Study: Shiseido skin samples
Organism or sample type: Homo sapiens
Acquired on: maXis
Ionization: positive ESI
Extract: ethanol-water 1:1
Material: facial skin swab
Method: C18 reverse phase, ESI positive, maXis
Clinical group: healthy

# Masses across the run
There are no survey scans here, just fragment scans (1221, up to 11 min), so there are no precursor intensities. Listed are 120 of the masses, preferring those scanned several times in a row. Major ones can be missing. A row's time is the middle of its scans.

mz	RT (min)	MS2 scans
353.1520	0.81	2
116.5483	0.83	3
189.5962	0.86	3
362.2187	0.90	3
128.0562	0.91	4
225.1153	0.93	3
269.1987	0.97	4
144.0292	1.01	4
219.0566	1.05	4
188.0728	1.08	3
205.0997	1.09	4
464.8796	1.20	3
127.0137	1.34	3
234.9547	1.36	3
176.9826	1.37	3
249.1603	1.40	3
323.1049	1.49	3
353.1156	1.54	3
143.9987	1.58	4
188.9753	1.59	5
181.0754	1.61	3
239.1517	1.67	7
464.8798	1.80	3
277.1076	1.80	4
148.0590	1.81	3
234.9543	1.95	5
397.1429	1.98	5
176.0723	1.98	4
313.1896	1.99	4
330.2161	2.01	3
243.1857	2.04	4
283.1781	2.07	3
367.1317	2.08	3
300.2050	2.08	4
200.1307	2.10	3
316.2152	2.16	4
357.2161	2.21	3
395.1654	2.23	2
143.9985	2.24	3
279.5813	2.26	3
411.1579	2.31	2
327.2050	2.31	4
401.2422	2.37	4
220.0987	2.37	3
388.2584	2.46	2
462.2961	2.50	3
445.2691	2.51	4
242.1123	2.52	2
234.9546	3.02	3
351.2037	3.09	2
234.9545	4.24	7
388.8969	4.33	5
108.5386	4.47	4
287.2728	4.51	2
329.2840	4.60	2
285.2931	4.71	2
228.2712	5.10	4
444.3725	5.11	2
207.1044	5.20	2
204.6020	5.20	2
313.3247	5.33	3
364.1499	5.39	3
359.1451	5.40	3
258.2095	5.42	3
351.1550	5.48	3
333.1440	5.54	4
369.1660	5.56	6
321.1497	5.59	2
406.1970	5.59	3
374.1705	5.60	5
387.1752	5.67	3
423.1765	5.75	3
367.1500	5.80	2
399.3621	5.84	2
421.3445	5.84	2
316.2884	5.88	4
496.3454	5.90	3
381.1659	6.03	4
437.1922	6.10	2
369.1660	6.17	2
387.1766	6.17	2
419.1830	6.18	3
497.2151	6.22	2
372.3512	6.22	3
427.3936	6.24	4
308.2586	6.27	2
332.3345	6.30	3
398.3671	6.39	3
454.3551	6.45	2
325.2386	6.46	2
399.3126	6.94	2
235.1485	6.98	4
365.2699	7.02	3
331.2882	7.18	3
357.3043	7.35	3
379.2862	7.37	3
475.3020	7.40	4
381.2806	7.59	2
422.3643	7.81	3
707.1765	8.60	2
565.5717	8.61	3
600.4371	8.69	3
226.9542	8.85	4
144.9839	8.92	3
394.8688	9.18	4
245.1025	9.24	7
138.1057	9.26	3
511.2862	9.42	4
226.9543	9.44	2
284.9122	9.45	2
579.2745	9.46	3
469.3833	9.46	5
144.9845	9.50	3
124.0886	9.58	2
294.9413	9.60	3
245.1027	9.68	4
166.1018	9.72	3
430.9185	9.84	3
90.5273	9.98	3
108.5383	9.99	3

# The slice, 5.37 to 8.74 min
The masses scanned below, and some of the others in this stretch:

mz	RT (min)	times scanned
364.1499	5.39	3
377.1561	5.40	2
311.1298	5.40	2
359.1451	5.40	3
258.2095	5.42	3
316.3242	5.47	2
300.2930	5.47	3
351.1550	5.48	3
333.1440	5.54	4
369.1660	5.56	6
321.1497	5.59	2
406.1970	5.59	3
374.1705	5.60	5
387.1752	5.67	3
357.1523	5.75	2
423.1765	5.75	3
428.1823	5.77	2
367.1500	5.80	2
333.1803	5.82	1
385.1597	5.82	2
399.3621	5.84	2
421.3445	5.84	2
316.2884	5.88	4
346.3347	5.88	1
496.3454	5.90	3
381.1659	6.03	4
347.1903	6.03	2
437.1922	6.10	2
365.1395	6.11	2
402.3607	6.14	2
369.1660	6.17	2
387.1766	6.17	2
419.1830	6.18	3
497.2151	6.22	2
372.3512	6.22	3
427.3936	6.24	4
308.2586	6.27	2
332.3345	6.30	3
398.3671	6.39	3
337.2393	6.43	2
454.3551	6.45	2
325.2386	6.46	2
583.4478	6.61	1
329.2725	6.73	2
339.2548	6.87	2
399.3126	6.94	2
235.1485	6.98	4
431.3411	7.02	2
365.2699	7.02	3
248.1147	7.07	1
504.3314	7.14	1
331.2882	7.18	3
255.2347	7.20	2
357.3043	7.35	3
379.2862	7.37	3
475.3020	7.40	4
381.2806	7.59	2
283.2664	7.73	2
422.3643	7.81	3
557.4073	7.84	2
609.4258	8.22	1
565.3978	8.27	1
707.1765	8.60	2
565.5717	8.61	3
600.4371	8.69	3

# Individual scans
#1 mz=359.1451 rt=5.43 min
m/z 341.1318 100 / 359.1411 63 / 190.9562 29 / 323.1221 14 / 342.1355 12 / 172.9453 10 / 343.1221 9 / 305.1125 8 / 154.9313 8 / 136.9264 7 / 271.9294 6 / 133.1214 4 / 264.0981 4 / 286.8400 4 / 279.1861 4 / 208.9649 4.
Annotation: Precursor loses H2O to 341.1318, 2 H2O to 323.1221. No confident formula. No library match.

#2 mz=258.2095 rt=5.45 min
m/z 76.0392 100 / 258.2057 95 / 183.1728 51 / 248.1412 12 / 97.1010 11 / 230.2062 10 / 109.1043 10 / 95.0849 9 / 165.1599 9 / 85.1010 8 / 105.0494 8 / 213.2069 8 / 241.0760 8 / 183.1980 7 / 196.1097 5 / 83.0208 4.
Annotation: Likely N-Lauroylglycine, CCCCCCCCCCCC(=O)NCC(=O)O or a close isomer (C14H27NO3, [M+H]+). (p = 0.86).
Assigned peaks: 258.2057: precursor; 183.1728: C12H23O+ (loss of C2H5NO2); 97.1010: C7H13+; 95.0849: C7H11+; 85.1010: C6H13+; 76.0392: C2H6NO2+

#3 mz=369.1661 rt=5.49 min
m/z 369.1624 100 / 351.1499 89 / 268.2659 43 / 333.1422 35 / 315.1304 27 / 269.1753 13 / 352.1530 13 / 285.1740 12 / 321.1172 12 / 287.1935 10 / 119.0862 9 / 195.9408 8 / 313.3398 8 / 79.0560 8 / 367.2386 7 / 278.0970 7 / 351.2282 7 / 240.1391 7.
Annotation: Precursor loses 2 H2O to 333.1422. By mass alone: 79.0560 C6H7+. No confident formula. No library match.

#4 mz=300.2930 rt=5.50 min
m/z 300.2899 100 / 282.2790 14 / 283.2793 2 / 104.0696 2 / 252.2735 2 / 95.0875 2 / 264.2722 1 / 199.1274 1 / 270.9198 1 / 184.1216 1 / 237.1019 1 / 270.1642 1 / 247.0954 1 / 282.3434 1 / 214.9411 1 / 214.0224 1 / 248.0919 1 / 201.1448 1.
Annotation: Ion formula probably C18H38NO2+. (p = 0.84).
Assigned peaks: 300.2899: precursor; 282.2790: C18H36NO+ (loss of H2O); 104.0696: C4H10NO2+; 95.0875: C7H11+

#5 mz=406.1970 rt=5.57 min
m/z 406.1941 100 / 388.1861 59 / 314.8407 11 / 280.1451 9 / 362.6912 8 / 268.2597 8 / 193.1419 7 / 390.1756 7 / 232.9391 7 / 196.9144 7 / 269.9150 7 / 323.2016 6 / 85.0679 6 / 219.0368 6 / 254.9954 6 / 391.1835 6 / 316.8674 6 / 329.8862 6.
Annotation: Precursor loses H2O to 388.1861. Candidate ion formulas, none certain: C20H28N3O6+ 0.30. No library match.

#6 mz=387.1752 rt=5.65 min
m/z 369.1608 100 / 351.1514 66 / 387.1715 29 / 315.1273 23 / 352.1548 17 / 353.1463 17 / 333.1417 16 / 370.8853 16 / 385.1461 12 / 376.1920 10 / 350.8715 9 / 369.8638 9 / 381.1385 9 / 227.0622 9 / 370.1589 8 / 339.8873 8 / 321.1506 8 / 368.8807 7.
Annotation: Precursor loses 2 H2O to 351.1514, 3 H2O to 333.1417. Candidate ion formulas, none certain: C21H24FN2O4+ 0.33; C21H27N2O3S+ 0.11; C24H23N2O3+ 0.10. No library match.

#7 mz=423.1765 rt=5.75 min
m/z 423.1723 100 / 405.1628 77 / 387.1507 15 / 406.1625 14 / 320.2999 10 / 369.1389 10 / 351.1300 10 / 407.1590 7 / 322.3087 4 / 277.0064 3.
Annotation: Precursor loses H2O to 405.1628. Candidate ion formulas, none certain: C18H28N2NaO8+ 0.12. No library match.

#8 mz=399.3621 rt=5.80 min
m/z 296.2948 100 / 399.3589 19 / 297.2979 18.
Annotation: Likely pendecamaine, CCCCCCCCCCCCCCCC(=O)NCCC[N+](C)(C)CC(=O)[O-] or a close isomer (C23H46N2O3, [M+H]+). (p = 0.80). Class: Carboxylic acids and derivatives.
Assigned peaks: 399.3589: precursor; 296.2948: C19H38NO+

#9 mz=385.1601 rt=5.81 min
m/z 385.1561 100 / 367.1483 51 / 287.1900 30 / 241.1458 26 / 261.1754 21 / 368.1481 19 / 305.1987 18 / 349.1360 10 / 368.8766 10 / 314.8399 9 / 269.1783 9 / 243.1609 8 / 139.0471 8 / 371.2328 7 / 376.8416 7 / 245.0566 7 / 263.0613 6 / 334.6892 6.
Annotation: Precursor loses H2O to 367.1483, 2 H2O to 349.1360. Candidate ion formulas, none certain: C21H25N2O3S+ 0.12. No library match.

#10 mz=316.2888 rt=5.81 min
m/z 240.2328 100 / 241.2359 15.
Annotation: Ion formula probably C18H38NO3+. This scan alone may not settle the call. (p = 0.65).
Assigned peaks: 240.2328: C15H30NO+ (loss of C3H8O2)
Chance of each structure for C18H37NO3 [M+H]+: N,N-bis(2-hydroxyethyl)tetradecanamide, CCCCCCCCCCCCCC(=O)N(CCO)CCO 21%; none of these 79%

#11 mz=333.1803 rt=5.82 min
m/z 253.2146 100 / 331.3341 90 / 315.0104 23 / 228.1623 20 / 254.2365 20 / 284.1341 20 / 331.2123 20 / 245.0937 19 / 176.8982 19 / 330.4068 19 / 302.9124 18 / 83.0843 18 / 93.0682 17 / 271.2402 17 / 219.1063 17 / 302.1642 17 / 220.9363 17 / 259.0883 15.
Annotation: Precursor loses HPO3 to 253.2146. By mass alone: 83.0843 C6H11+. No confident formula. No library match.

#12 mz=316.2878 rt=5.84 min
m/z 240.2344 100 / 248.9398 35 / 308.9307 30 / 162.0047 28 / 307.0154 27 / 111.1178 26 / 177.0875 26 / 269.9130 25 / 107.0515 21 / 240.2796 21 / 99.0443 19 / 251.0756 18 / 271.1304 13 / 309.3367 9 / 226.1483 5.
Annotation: Ion formula probably C18H38NO3+. This scan alone may not settle the call.

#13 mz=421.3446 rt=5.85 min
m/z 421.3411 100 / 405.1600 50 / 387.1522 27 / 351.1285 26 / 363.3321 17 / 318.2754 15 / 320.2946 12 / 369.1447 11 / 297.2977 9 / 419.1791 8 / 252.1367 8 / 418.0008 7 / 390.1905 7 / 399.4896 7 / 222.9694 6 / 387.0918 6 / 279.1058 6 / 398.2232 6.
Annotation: Appears at about the same time as scan 8, and the two masses fit one molecule, C23H46N2O3, as [M+H]+ there and [M+Na]+ here. That would make the ion C23H46N2NaO3+.

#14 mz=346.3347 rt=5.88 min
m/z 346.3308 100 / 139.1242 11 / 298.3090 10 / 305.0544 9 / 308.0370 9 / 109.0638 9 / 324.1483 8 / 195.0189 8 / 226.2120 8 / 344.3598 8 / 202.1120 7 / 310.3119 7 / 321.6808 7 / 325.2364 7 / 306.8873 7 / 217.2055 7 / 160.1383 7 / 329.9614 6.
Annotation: Precursor loses 2 H2O to 310.3119. By mass alone: 139.1242 C8H15N2+. No confident formula. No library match.

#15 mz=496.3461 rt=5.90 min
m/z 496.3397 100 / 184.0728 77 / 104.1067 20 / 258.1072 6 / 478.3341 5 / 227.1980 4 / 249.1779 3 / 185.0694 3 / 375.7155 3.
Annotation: Ion formula probably C24H51NO7P+. This scan alone may not settle the call. (p = 0.83).
Assigned peaks: 496.3397: precursor; 478.3341: C24H49NO6P+ (loss of H2O); 184.0728: C5H15NO4P+; 104.1067: C5H14NO+

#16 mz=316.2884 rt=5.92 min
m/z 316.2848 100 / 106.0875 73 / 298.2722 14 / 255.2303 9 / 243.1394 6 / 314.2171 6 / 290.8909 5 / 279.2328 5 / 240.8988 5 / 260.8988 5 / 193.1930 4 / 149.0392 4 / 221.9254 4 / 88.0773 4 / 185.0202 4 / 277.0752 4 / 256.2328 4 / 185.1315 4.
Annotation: Ion formula probably C18H38NO3+. This scan alone may not settle the call. (p = 0.70).
Assigned peaks: 316.2848: precursor; 298.2722: C18H36NO2+ (loss of H2O); 255.2303: C16H31O2+ (loss of C2H7NO); 106.0875: C4H12NO2+; 88.0773: C4H10NO+
Chance of each structure for C18H37NO3 [M+H]+: N,N-bis(2-hydroxyethyl)tetradecanamide, CCCCCCCCCCCCCC(=O)N(CCO)CCO 22%; none of these 78%

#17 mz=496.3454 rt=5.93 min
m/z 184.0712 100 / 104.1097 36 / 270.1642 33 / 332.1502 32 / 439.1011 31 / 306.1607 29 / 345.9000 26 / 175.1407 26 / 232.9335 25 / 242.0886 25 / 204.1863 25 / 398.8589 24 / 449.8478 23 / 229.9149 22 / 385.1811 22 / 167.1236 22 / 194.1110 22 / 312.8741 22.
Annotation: Ion formula probably C24H51NO7P+. This scan alone may not settle the call.

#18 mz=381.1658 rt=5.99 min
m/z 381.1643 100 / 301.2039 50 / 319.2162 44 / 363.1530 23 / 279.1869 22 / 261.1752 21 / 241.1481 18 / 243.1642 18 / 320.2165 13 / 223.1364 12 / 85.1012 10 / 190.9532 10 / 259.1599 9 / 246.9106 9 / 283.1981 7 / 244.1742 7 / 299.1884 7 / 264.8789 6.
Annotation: Precursor loses H2O to 363.1530. By mass alone: 85.1012 C6H13+. No confident formula. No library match.

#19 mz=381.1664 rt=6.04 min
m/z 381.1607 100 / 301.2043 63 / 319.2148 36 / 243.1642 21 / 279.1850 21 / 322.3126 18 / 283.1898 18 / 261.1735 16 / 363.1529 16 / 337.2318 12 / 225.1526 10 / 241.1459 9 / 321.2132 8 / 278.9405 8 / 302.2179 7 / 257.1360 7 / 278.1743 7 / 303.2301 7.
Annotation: Precursor loses H2O to 363.1529, H3PO4 to 283.1898. No confident formula. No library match.

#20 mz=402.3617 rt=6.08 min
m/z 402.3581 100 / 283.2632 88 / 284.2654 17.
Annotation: Likely 2-hexadecanoyloxyethyl-bis(2-hydroxyethyl)-methylazanium, CCCCCCCCCCCCCCCC(=O)OCC[N+](C)(CCO)CCO or a close isomer (C23H48NO4, [M]+). (p = 0.70).
Assigned peaks: 402.3581: precursor; 283.2632: C18H35O2+

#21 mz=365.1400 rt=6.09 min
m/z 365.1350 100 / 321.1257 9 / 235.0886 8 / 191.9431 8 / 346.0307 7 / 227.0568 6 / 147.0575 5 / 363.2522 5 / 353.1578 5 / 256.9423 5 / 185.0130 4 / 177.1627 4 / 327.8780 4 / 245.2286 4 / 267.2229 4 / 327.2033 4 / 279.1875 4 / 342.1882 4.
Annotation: Ion formula probably C20H22NaO5+. Another ion of the same compound would help confirm this.

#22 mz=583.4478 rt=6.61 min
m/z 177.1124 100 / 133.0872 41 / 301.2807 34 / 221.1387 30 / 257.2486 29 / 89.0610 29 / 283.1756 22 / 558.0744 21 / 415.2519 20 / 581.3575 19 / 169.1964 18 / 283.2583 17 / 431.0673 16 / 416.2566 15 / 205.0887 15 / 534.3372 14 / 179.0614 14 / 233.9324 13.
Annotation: [M+H]+ of C30H62O10; a weak lead is Polidocanol, CCCCCCCCCCCCOCCOCCOCCOCCOCCOCCOCCOCCOCCO or something close to it.

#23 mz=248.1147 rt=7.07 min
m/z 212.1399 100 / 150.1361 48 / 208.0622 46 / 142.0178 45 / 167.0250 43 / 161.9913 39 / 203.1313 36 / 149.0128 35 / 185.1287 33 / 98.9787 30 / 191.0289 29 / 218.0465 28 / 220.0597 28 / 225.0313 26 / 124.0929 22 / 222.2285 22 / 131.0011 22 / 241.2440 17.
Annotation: Precursor loses HCl to 212.1399, H3PO4 to 150.1361. No confident formula. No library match.

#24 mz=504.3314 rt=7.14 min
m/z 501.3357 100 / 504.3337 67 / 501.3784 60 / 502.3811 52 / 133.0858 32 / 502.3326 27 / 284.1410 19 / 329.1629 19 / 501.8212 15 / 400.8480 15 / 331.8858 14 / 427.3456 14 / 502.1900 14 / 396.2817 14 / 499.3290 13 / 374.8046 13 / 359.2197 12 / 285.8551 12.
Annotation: No confident formula. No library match.

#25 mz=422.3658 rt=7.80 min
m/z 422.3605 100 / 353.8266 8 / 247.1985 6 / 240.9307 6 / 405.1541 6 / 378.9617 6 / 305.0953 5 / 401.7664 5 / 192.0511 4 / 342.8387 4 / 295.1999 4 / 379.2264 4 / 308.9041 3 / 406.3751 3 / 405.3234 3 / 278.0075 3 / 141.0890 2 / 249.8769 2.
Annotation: Ion formula probably C24H49NNaO3+. Another ion of the same compound would help confirm this.

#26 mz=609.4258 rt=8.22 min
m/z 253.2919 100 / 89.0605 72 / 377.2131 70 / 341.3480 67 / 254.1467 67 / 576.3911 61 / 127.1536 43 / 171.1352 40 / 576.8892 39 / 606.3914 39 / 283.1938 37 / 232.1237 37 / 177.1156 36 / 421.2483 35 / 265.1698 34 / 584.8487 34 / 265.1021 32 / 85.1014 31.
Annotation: By mass alone: 89.0605 C4H9O2+, 85.1014 C6H13+. No confident formula. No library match.

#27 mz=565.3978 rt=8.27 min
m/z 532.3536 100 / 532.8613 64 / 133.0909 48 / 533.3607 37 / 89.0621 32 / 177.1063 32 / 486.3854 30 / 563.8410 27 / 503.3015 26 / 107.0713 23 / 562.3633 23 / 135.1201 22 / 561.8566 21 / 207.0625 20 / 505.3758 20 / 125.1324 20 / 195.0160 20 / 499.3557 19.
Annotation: Precursor loses C2H4O2 to 505.3758. By mass alone: 125.1324 C9H17+. No confident formula. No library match.

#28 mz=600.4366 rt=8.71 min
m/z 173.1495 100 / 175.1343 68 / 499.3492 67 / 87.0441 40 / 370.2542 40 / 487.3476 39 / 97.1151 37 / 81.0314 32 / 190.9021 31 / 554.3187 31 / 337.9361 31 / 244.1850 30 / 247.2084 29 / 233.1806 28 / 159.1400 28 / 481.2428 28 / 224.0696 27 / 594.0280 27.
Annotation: By mass alone: 159.1400 C9H19O2+, 87.0441 C4H7O2+. No confident formula. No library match.

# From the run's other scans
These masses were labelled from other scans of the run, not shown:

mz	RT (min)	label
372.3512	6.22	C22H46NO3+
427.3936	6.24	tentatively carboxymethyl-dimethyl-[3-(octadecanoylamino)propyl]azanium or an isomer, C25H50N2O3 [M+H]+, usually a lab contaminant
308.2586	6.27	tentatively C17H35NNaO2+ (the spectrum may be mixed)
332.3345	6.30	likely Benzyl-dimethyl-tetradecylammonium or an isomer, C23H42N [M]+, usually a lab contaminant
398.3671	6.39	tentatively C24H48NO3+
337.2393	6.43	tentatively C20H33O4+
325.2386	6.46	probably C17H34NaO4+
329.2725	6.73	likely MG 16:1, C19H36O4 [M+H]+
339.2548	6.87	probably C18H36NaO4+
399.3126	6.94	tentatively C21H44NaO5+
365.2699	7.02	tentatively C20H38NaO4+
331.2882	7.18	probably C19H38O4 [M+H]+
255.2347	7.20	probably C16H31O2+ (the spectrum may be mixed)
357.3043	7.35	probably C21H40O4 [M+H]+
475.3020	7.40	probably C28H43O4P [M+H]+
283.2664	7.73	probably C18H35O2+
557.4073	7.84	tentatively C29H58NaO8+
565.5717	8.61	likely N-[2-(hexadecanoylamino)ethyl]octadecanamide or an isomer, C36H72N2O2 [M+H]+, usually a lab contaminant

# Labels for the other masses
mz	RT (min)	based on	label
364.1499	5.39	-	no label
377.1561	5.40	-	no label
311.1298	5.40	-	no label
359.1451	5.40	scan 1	no label
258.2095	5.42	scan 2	likely N-Lauroylglycine or an isomer, C14H27NO3 [M+H]+
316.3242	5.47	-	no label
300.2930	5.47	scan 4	tentatively C18H38NO2+
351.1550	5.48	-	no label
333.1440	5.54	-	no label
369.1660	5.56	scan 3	no label
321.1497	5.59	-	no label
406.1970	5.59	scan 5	no label
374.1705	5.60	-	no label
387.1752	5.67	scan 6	no label
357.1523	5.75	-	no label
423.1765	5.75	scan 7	no label
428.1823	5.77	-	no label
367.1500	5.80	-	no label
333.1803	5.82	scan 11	no label
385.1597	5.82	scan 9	no label
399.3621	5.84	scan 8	likely pendecamaine or an isomer, C23H46N2O3 [M+H]+, usually a lab contaminant
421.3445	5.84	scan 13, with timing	probably [M+Na]+ of the molecule that gives 399.3621 (likely pendecamaine or an isomer), usually a lab contaminant
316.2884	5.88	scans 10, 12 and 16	tentatively C18H38NO3+
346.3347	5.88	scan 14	no label
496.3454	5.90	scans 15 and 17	tentatively C24H51NO7P+
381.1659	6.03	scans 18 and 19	no label
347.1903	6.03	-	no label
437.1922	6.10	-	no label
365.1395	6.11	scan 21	tentatively C20H22NaO5+
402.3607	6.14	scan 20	likely 2-hexadecanoyloxyethyl-bis(2-hydroxyethyl)-methylazanium or an isomer, C23H48NO4 [M]+, usually a lab contaminant
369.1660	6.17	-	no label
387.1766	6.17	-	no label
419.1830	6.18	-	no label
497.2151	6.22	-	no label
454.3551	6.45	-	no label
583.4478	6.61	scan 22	tentatively Polidocanol or an isomer, C30H62O10 [M+H]+, usually a lab contaminant
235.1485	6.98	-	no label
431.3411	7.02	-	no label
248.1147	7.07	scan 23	no label
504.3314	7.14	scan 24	no label
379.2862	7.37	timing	probably [M+Na]+ of the molecule that gives 357.3043 (C21H40O4)
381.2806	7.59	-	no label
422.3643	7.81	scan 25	tentatively C24H49NNaO3+
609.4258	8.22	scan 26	no label
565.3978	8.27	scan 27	no label
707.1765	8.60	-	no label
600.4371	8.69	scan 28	no label

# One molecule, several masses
- At 5.84 min, 2 masses probably come from one molecule, likely pendecamaine or an isomer (C23H46N2O3), usually a lab contaminant: 399.3621 [M+H]+ and 421.3445 [M+Na]+.
- At 7.35 min, 2 masses probably come from one molecule, C21H40O4: 357.3043 [M+H]+ and 379.2862 [M+Na]+.